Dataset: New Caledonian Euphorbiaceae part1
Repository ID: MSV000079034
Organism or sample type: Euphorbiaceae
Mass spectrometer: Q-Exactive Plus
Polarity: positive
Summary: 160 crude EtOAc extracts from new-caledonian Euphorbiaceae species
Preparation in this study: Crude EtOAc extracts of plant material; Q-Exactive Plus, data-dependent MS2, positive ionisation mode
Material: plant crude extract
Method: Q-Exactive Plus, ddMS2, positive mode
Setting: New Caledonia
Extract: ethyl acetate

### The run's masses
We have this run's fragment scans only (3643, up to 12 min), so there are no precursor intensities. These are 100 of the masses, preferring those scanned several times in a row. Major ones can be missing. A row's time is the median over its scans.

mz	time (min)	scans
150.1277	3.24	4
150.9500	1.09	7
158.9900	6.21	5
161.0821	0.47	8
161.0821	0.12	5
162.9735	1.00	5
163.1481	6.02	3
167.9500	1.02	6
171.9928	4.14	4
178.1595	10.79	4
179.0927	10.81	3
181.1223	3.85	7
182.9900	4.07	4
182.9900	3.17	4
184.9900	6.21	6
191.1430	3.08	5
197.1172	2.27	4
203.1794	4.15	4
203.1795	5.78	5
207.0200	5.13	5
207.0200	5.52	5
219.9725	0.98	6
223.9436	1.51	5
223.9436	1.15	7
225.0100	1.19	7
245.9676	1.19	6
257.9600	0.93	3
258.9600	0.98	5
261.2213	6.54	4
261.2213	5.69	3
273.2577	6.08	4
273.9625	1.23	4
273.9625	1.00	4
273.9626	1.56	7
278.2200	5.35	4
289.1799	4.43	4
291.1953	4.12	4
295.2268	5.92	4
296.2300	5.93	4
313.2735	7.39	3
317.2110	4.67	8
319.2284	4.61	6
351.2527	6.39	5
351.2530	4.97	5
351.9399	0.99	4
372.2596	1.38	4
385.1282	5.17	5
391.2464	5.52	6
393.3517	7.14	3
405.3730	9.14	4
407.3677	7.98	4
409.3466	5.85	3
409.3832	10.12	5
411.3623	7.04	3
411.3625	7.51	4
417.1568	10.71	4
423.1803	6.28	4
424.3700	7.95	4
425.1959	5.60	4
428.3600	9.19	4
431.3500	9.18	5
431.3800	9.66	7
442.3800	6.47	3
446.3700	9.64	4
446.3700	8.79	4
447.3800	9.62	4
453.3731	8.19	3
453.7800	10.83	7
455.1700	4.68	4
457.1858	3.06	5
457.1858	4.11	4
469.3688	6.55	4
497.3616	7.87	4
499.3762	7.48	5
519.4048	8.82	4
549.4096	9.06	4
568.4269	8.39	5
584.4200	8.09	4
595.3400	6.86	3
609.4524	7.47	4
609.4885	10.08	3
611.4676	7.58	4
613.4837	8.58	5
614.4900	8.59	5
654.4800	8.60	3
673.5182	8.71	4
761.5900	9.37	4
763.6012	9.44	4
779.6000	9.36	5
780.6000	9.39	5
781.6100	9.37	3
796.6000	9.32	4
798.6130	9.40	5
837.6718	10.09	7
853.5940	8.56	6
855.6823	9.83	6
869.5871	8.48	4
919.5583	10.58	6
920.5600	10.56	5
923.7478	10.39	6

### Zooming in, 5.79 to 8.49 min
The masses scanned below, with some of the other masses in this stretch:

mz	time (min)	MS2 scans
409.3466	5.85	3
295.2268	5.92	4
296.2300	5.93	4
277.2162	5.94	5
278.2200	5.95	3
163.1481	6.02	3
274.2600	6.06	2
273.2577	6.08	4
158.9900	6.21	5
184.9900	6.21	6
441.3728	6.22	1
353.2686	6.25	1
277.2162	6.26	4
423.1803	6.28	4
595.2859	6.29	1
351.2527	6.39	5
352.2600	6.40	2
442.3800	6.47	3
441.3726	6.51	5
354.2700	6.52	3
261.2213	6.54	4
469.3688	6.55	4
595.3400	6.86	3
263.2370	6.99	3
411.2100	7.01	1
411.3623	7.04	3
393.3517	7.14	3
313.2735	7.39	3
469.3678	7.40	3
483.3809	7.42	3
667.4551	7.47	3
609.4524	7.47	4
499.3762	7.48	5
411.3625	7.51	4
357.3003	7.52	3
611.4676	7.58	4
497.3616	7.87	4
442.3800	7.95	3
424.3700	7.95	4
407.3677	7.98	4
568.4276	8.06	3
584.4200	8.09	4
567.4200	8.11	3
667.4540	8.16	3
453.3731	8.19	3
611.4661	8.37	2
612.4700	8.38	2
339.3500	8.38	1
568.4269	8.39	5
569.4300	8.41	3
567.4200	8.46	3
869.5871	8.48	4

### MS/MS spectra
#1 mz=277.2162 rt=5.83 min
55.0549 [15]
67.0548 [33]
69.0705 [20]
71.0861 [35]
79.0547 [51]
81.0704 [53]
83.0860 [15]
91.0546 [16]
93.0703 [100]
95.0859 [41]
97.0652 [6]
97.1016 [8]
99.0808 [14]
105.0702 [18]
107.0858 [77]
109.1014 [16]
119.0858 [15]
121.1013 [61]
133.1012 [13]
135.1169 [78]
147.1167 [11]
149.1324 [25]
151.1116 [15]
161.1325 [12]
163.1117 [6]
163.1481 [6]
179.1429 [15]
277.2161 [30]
FA 18:3;O, C18H30O3, [M+H-H2O]+ (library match). The places of the oxygens and of any double bond are not determined. Compound class: fatty acid.
Annotated peaks:
55.0549 = C4H7+
67.0548 = C5H7+
69.0705 = C5H9+
71.0861 = C5H11+
79.0547 = C6H7+
81.0704 = C6H9+
83.0860 = C6H11+
91.0546 = C7H7+
93.0703 = C7H9+
95.0859 = C7H11+
97.0652 = C6H9O+
97.1016 = C7H13+
99.0808 = C6H11O+
105.0702 = C8H9+
107.0858 = C8H11+
109.1014 = C8H13+
119.0858 = C9H11+
147.1167 = C11H15+
149.1324 = C11H17+
151.1116 = C10H15O+
161.1325 = C12H17+
163.1117 = C11H15O+
163.1481 = C12H19+
179.1429 = C12H19O+ loss of C6H10O
277.2161 = C18H29O2+ precursor

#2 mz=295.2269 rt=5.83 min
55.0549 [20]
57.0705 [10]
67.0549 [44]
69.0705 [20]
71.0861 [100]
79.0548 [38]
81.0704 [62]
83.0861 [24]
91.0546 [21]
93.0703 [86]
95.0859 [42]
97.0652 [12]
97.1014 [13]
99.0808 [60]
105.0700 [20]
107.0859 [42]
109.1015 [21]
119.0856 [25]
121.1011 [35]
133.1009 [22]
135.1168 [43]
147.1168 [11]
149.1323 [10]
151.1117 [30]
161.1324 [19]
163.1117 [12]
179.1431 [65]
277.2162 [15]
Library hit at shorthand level: FA 18:3;O | C18H30O3 | [M+H]+. Compound class: fatty acid.
Annotated peaks:
55.0549 = C4H7+
57.0705 = C4H9+
67.0549 = C5H7+
69.0705 = C5H9+
71.0861 = C5H11+
79.0548 = C6H7+
81.0704 = C6H9+
83.0861 = C6H11+
91.0546 = C7H7+
93.0703 = C7H9+
95.0859 = C7H11+
97.0652 = C6H9O+
97.1014 = C7H13+
99.0808 = C6H11O+
105.0700 = C8H9+
107.0859 = C8H11+
109.1015 = C8H13+
119.0856 = C9H11+
147.1168 = C11H15+
149.1323 = C11H17+
151.1117 = C10H15O+
161.1324 = C12H17+
163.1117 = C11H15O+
179.1431 = C12H19O+
277.2162 = C18H29O2+ loss of H2O

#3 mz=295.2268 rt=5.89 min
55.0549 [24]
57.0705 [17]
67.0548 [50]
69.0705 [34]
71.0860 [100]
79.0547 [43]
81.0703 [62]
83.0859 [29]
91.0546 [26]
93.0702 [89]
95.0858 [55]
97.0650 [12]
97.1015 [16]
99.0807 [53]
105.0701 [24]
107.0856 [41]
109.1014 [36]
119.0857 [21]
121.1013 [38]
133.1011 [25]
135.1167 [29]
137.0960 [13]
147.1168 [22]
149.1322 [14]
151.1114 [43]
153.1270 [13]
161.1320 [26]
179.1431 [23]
Lipid FA 18:3;O (C18H30O3, [M+H]+), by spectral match.
Annotated peaks:
55.0549 = C4H7+
57.0705 = C4H9+
67.0548 = C5H7+
69.0705 = C5H9+
71.0860 = C5H11+
79.0547 = C6H7+
81.0703 = C6H9+
83.0859 = C6H11+
91.0546 = C7H7+
93.0702 = C7H9+
95.0858 = C7H11+
97.0650 = C6H9O+
97.1015 = C7H13+
99.0807 = C6H11O+
105.0701 = C8H9+
107.0856 = C8H11+
109.1014 = C8H13+
119.0857 = C9H11+
137.0960 = C9H13O+
147.1168 = C11H15+
149.1322 = C11H17+
151.1114 = C10H15O+
153.1270 = C10H17O+
161.1320 = C12H17+
179.1431 = C12H19O+

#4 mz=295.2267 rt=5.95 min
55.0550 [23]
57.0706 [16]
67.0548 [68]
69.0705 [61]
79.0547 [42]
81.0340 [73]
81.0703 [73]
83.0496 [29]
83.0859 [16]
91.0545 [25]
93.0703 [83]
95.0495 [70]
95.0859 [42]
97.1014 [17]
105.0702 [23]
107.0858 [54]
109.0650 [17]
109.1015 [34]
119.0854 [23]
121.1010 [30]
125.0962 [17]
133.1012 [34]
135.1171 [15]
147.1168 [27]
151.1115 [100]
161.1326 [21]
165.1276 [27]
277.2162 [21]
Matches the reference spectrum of FA 18:3;O: C18H30O3, ion [M+H]+. Only the carbons, unsaturation and extra oxygens of the chain are known. Class: fatty acid.
Annotated peaks:
55.0550 = C4H7+
57.0706 = C4H9+
67.0548 = C5H7+
69.0705 = C5H9+
79.0547 = C6H7+
81.0340 = C5H5O+
81.0703 = C6H9+
83.0496 = C5H7O+
83.0859 = C6H11+
91.0545 = C7H7+
93.0703 = C7H9+
95.0495 = C6H7O+
95.0859 = C7H11+
97.1014 = C7H13+
105.0702 = C8H9+
107.0858 = C8H11+
109.0650 = C7H9O+
109.1015 = C8H13+
119.0854 = C9H11+
125.0962 = C8H13O+
147.1168 = C11H15+
151.1115 = C10H15O+
161.1326 = C12H17+
165.1276 = C11H17O+
277.2162 = C18H29O2+ loss of H2O

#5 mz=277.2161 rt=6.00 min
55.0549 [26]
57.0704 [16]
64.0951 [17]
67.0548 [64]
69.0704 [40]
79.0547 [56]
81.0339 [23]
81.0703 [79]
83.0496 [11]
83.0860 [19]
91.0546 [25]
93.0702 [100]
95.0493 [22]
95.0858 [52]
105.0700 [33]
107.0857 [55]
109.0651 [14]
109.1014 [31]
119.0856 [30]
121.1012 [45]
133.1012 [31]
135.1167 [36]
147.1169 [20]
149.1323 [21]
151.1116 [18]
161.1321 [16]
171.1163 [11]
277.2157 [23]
FA 18:4, C18H28O2, [M+H]+ (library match). The chain is known only by its carbons and double bonds. Class: fatty acid.
Annotated peaks:
55.0549 = C4H7+
57.0704 = C4H9+
67.0548 = C5H7+
69.0704 = C5H9+
79.0547 = C6H7+
81.0339 = C5H5O+
81.0703 = C6H9+
83.0496 = C5H7O+
83.0860 = C6H11+
91.0546 = C7H7+
93.0702 = C7H9+
95.0493 = C6H7O+
95.0858 = C7H11+
105.0700 = C8H9+
107.0857 = C8H11+
109.0651 = C7H9O+
109.1014 = C8H13+
119.0856 = C9H11+
147.1169 = C11H15+
149.1323 = C11H17+
151.1116 = C10H15O+
161.1321 = C12H17+
277.2157 = C18H29O2+ precursor

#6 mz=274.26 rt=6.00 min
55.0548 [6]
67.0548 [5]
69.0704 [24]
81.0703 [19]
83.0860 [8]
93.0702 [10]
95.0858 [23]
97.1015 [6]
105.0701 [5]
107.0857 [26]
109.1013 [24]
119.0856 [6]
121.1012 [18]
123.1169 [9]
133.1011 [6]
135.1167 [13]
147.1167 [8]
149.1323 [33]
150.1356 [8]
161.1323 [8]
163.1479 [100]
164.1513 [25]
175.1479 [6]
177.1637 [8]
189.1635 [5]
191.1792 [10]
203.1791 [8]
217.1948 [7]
Ion formula probably C20H33+. What was isolated is the M+1 isotope of that ion. (p = 0.76)

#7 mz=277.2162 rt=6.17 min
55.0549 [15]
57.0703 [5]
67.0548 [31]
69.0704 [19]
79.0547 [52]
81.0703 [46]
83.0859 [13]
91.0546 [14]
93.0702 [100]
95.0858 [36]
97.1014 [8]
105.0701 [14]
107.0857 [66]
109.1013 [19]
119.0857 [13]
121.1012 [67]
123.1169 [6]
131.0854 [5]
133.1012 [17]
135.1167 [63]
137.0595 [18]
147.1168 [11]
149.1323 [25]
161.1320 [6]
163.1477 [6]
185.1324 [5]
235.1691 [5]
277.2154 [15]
C18H30O3, seen as [M+H-H2O]+: FA 18:3;O. The places of the oxygens and of any double bond are not determined. Class: fatty acid.
Annotated peaks:
55.0549 = C4H7+
57.0703 = C4H9+
67.0548 = C5H7+
69.0704 = C5H9+
79.0547 = C6H7+
81.0703 = C6H9+
83.0859 = C6H11+
91.0546 = C7H7+
93.0702 = C7H9+
95.0858 = C7H11+
97.1014 = C7H13+
105.0701 = C8H9+
107.0857 = C8H11+
109.1013 = C8H13+
119.0857 = C9H11+
123.1169 = C9H15+
131.0854 = C10H11+
137.0595 = C8H9O2+
147.1168 = C11H15+
149.1323 = C11H17+
161.1320 = C12H17+
163.1477 = C12H19+
235.1691 = C15H23O2+ loss of C3H6
277.2154 = C18H29O2+ precursor

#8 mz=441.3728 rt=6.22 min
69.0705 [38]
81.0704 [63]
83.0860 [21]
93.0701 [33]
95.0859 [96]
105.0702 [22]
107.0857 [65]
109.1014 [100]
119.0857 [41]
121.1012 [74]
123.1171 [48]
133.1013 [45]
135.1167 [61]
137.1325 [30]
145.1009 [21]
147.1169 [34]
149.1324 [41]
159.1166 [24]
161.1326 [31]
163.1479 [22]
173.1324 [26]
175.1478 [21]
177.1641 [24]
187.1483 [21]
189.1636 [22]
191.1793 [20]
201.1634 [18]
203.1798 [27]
Putatively Protopanaxatriol (C30H52O4, [M+H-2H2O]+): CC(C)=CCCC(C)(O)C1CCC2(C)C1C(O)CC1C3(C)CCC(O)C(C)(C)C3C(O)CC12C. Belongs to Lipids and lipid-like molecules > Prenol lipids.
Annotated peaks:
69.0705 = C5H9+
81.0704 = C6H9+
83.0860 = C6H11+
93.0701 = C7H9+
95.0859 = C7H11+
105.0702 = C8H9+
107.0857 = C8H11+
109.1014 = C8H13+
119.0857 = C9H11+
123.1171 = C9H15+
145.1009 = C11H13+
147.1169 = C11H15+
149.1324 = C11H17+
159.1166 = C12H15+
161.1326 = C12H17+
163.1479 = C12H19+
173.1324 = C13H17+
175.1478 = C13H19+
187.1483 = C14H19+
189.1636 = C14H21+
201.1634 = C15H21+

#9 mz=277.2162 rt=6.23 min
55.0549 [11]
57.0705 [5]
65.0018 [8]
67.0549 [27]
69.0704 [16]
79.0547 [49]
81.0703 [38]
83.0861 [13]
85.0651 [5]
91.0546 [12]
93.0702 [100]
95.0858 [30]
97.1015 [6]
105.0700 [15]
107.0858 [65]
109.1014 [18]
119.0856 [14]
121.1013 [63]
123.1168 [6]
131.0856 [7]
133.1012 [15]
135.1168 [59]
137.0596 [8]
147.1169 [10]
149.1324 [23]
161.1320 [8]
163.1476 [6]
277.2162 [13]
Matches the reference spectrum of FA 18:3;O: C18H30O3, ion [M+H-H2O]+. Only the carbons, unsaturation and extra oxygens of the chain are known. Class: fatty acid.
Annotated peaks:
55.0549 = C4H7+
57.0705 = C4H9+
67.0549 = C5H7+
69.0704 = C5H9+
79.0547 = C6H7+
81.0703 = C6H9+
83.0861 = C6H11+
85.0651 = C5H9O+
91.0546 = C7H7+
93.0702 = C7H9+
95.0858 = C7H11+
97.1015 = C7H13+
105.0700 = C8H9+
107.0858 = C8H11+
109.1014 = C8H13+
119.0856 = C9H11+
123.1168 = C9H15+
131.0856 = C10H11+
147.1169 = C11H15+
149.1324 = C11H17+
161.1320 = C12H17+
163.1476 = C12H19+
277.2162 = C18H29O2+ precursor

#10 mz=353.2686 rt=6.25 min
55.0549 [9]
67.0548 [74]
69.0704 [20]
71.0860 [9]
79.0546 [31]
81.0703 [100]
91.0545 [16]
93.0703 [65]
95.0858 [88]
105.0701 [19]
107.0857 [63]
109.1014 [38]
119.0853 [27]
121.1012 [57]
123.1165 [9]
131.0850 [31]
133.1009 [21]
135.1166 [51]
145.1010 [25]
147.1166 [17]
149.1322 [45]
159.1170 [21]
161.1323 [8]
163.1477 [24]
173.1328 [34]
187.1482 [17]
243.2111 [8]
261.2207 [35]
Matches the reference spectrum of MG 18:3: C21H36O4, ion [M+H]+. Double-bond position and branching are not determined. Compound class: monoacylglycerol.
Annotated peaks:
55.0549 = C4H7+
67.0548 = C5H7+
69.0704 = C5H9+
79.0546 = C6H7+
81.0703 = C6H9+
91.0545 = C7H7+
93.0703 = C7H9+
95.0858 = C7H11+
105.0701 = C8H9+
107.0857 = C8H11+
109.1014 = C8H13+
119.0853 = C9H11+
123.1165 = C9H15+
131.0850 = C10H11+
145.1010 = C11H13+
147.1166 = C11H15+
149.1322 = C11H17+
159.1170 = C12H15+
161.1323 = C12H17+
163.1477 = C12H19+
173.1328 = C13H17+
187.1482 = C14H19+
243.2111 = C18H27+
261.2207 = C18H29O+ loss of C3H8O3

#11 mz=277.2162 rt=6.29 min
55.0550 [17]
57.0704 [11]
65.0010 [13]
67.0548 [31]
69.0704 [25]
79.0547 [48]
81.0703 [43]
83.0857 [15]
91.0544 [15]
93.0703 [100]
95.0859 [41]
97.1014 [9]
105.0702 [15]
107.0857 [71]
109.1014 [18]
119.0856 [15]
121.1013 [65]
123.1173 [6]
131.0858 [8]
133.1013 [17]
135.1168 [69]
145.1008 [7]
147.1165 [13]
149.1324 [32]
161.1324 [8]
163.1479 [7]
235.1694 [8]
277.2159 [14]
FA 18:3;O, C18H30O3, [M+H-H2O]+ (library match). Belongs to fatty acid.
Annotated peaks:
55.0550 = C4H7+
57.0704 = C4H9+
67.0548 = C5H7+
69.0704 = C5H9+
79.0547 = C6H7+
81.0703 = C6H9+
83.0857 = C6H11+
91.0544 = C7H7+
93.0703 = C7H9+
95.0859 = C7H11+
97.1014 = C7H13+
105.0702 = C8H9+
107.0857 = C8H11+
109.1014 = C8H13+
119.0856 = C9H11+
123.1173 = C9H15+
131.0858 = C10H11+
145.1008 = C11H13+
147.1165 = C11H15+
149.1324 = C11H17+
161.1324 = C12H17+
163.1479 = C12H19+
235.1694 = C15H23O2+ loss of C3H6
277.2159 = C18H29O2+ precursor

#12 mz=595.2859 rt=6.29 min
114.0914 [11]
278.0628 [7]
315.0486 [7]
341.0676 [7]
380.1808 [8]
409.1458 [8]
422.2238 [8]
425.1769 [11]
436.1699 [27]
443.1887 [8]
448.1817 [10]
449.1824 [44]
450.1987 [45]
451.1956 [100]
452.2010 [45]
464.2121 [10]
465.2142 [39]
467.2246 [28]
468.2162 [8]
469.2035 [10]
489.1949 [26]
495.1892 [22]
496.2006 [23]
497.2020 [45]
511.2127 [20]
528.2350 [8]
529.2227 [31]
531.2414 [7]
By mass alone: 114.0914 C6H12NO+. Formula: undetermined. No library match.

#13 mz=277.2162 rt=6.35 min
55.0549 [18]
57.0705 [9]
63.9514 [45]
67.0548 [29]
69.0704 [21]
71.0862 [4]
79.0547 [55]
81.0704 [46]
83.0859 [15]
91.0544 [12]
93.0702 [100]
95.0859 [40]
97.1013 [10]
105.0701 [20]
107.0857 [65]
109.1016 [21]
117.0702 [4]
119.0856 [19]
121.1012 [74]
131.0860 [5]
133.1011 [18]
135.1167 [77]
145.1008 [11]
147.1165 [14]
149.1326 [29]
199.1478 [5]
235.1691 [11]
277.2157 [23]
C18H30O3, seen as [M+H-H2O]+: FA 18:3;O. Only the carbons, unsaturation and extra oxygens of the chain are known. Compound class: fatty acid.
Annotated peaks:
55.0549 = C4H7+
57.0705 = C4H9+
67.0548 = C5H7+
69.0704 = C5H9+
79.0547 = C6H7+
81.0704 = C6H9+
83.0859 = C6H11+
91.0544 = C7H7+
93.0702 = C7H9+
95.0859 = C7H11+
97.1013 = C7H13+
105.0701 = C8H9+
107.0857 = C8H11+
109.1016 = C8H13+
117.0702 = C9H9+
119.0856 = C9H11+
131.0860 = C10H11+
145.1008 = C11H13+
147.1165 = C11H15+
149.1326 = C11H17+
235.1691 = C15H23O2+ loss of C3H6
277.2157 = C18H29O2+ precursor

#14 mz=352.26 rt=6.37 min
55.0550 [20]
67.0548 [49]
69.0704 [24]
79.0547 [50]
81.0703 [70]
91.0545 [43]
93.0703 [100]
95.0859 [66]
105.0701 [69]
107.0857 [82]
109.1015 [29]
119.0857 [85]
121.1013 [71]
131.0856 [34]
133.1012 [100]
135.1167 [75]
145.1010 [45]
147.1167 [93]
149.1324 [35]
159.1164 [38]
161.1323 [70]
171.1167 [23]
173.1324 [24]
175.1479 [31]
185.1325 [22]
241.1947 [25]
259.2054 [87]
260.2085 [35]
By mass alone: 173.1324 C13H17+, 171.1167 C13H15+, 161.1323 C12H17+, 149.1324 C11H17+, 147.1167 C11H15+, 145.1010 C11H13+, 131.0856 C10H11+, 119.0857 C9H11+, 109.1015 C8H13+, 107.0857 C8H11+, 105.0701 C8H9+, 95.0859 C7H11+, 93.0703 C7H9+, 91.0545 C7H7+, 81.0703 C6H9+, 79.0547 C6H7+, 69.0704 C5H9+, 67.0548 C5H7+. Possible markers: 91.0545 (benzyl or tropylium). Formula: undetermined. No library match.

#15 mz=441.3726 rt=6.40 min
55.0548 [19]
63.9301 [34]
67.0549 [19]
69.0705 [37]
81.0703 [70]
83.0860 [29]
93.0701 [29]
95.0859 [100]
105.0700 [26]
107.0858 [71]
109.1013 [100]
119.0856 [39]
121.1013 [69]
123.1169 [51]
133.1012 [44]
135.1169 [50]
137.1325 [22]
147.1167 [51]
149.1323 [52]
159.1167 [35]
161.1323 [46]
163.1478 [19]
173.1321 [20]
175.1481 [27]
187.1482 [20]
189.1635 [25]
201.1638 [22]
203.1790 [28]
Putatively Protopanaxatriol (C30H52O4, [M+H-2H2O]+): C12C(O)CC3C4(C)CCC(O)C(C)(C)C4C(O)CC3(C)C1(C)CCC2C(C)(O)CCC=C(C)C.
Annotated peaks:
55.0548 = C4H7+
67.0549 = C5H7+
69.0705 = C5H9+
81.0703 = C6H9+
83.0860 = C6H11+
93.0701 = C7H9+
95.0859 = C7H11+
105.0700 = C8H9+
107.0858 = C8H11+
109.1013 = C8H13+
119.0856 = C9H11+
123.1169 = C9H15+
147.1167 = C11H15+
149.1323 = C11H17+
159.1167 = C12H15+
161.1323 = C12H17+
163.1478 = C12H19+
173.1321 = C13H17+
175.1481 = C13H19+
187.1482 = C14H19+
189.1635 = C14H21+
201.1638 = C15H21+

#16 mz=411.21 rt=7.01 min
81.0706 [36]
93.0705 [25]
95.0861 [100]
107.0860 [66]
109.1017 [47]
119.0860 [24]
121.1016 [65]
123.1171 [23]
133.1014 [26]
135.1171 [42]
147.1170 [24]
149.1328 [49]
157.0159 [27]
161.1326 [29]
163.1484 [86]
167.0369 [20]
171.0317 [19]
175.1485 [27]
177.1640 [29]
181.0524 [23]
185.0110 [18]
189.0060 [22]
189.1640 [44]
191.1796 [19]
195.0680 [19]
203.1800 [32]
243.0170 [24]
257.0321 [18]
By mass alone: 163.1484 C12H19+, 161.1326 C12H17+, 149.1328 C11H17+, 147.1170 C11H15+, 123.1171 C9H15+, 119.0860 C9H11+, 109.1017 C8H13+, 107.0860 C8H11+, 95.0861 C7H11+. Formula: undetermined. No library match.

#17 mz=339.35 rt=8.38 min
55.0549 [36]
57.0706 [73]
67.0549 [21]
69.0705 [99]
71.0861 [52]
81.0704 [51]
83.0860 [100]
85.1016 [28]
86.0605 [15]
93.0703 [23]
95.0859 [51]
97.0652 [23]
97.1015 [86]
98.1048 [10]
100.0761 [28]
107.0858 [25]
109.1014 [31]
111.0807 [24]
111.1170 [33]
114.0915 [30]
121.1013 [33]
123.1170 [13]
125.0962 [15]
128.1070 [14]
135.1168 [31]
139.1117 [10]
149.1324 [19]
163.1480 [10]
By mass alone: 139.1117 C9H15O+, 128.1070 C7H14NO+, 125.0962 C8H13O+, 123.1170 C9H15+, 114.0915 C6H12NO+, 111.1170 C8H15+, 111.0807 C7H11O+, 109.1014 C8H13+, 107.0858 C8H11+, 100.0761 C5H10NO+, 97.1015 C7H13+, 97.0652 C6H9O+, 95.0859 C7H11+, 93.0703 C7H9+, 86.0605 C4H8NO+, 85.1016 C6H13+, 83.0860 C6H11+, 81.0704 C6H9+, 71.0861 C5H11+, 69.0705 C5H9+. Formula: undetermined. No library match.

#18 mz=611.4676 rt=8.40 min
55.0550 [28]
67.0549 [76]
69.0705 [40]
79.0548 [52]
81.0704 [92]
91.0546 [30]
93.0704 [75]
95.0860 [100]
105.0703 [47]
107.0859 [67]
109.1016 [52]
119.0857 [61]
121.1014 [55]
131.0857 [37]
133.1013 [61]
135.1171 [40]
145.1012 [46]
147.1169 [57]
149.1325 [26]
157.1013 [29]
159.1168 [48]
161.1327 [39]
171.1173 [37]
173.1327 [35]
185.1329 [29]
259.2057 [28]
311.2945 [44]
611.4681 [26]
By mass alone: 173.1327 C13H17+, 171.1173 C13H15+, 161.1327 C12H17+, 159.1168 C12H15+, 157.1013 C12H13+, 149.1325 C11H17+, 147.1169 C11H15+, 145.1012 C11H13+, 131.0857 C10H11+, 119.0857 C9H11+, 109.1016 C8H13+, 107.0859 C8H11+, 105.0703 C8H9+, 95.0860 C7H11+, 93.0704 C7H9+, 91.0546 C7H7+, 81.0704 C6H9+, 79.0548 C6H7+. Possible markers: 91.0546 (benzyl or tropylium). Formula: undetermined. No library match.

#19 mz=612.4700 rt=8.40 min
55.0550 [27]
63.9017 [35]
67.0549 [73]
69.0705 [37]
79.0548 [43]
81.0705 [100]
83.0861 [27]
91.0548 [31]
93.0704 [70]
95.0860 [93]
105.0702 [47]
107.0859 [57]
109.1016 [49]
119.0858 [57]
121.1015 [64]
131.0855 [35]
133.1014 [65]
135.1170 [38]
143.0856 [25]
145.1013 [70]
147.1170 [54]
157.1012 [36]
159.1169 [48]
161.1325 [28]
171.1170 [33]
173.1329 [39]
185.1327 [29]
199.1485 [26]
The ion is C39H63O5+. What was isolated is the M+1 isotope of that ion. (p = 0.97)

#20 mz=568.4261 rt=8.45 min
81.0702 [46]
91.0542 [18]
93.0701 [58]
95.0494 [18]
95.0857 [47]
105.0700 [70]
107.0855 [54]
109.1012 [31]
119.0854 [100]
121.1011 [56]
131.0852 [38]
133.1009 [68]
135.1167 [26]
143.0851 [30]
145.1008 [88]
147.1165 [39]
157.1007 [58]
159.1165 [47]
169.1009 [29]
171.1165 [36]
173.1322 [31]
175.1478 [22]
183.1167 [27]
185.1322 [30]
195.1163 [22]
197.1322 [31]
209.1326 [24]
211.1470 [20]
By mass alone: 173.1322 C13H17+, 171.1165 C13H15+, 169.1009 C13H13+, 159.1165 C12H15+, 147.1165 C11H15+, 145.1008 C11H13+, 131.0852 C10H11+, 119.0854 C9H11+, 109.1012 C8H13+, 107.0855 C8H11+, 105.0700 C8H9+, 95.0857 C7H11+, 95.0494 C6H7O+, 93.0701 C7H9+, 91.0542 C7H7+, 81.0702 C6H9+. Possible markers: 91.0542 (benzyl or tropylium). Formula: undetermined. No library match.

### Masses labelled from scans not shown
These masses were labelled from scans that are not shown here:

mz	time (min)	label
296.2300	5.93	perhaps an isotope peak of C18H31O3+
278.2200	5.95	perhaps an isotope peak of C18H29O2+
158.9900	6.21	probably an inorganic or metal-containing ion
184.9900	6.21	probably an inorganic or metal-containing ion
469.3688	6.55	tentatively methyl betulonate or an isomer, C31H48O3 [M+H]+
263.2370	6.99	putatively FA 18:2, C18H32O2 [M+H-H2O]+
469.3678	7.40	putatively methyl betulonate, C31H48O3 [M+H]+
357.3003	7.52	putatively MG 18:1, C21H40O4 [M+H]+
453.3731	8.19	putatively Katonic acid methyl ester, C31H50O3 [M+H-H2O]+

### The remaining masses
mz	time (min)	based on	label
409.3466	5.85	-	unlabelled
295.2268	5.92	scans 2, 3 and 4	putatively FA 18:3;O, C18H30O3 [M+H]+
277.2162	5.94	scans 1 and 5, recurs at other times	putatively FA 18:3;O, C18H30O3 [M+H-H2O]+ (perhaps background, or a peak's tail)
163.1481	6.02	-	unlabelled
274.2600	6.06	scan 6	perhaps an isotope peak of C20H33+
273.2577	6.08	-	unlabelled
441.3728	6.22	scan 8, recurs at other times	putatively Protopanaxatriol, C30H52O4 [M+H-2H2O]+ (perhaps background, or a peak's tail)
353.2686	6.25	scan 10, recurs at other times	putatively MG 18:3, C21H36O4 [M+H]+ (perhaps background, or a peak's tail)
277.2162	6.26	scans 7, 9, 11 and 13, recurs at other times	putatively FA 18:3;O, C18H30O3 [M+H-H2O]+ (perhaps background, or a peak's tail)
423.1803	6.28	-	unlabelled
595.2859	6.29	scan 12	unlabelled
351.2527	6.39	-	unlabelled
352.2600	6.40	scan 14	unlabelled
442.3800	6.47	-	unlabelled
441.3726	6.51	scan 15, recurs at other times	putatively Protopanaxatriol, C30H52O4 [M+H-2H2O]+ (perhaps background, or a peak's tail)
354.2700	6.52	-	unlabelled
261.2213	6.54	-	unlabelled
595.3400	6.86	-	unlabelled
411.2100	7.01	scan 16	unlabelled
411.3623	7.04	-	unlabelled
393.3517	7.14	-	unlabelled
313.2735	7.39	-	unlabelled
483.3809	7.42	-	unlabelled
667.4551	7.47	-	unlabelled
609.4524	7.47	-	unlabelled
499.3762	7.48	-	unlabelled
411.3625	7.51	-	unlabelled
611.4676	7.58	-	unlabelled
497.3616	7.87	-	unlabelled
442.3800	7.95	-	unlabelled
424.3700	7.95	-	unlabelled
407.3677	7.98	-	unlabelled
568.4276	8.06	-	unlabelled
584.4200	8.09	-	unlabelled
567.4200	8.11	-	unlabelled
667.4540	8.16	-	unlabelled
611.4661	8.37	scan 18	unlabelled
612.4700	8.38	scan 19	perhaps an isotope peak of C39H63O5+
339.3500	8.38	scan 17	unlabelled
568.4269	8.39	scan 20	unlabelled
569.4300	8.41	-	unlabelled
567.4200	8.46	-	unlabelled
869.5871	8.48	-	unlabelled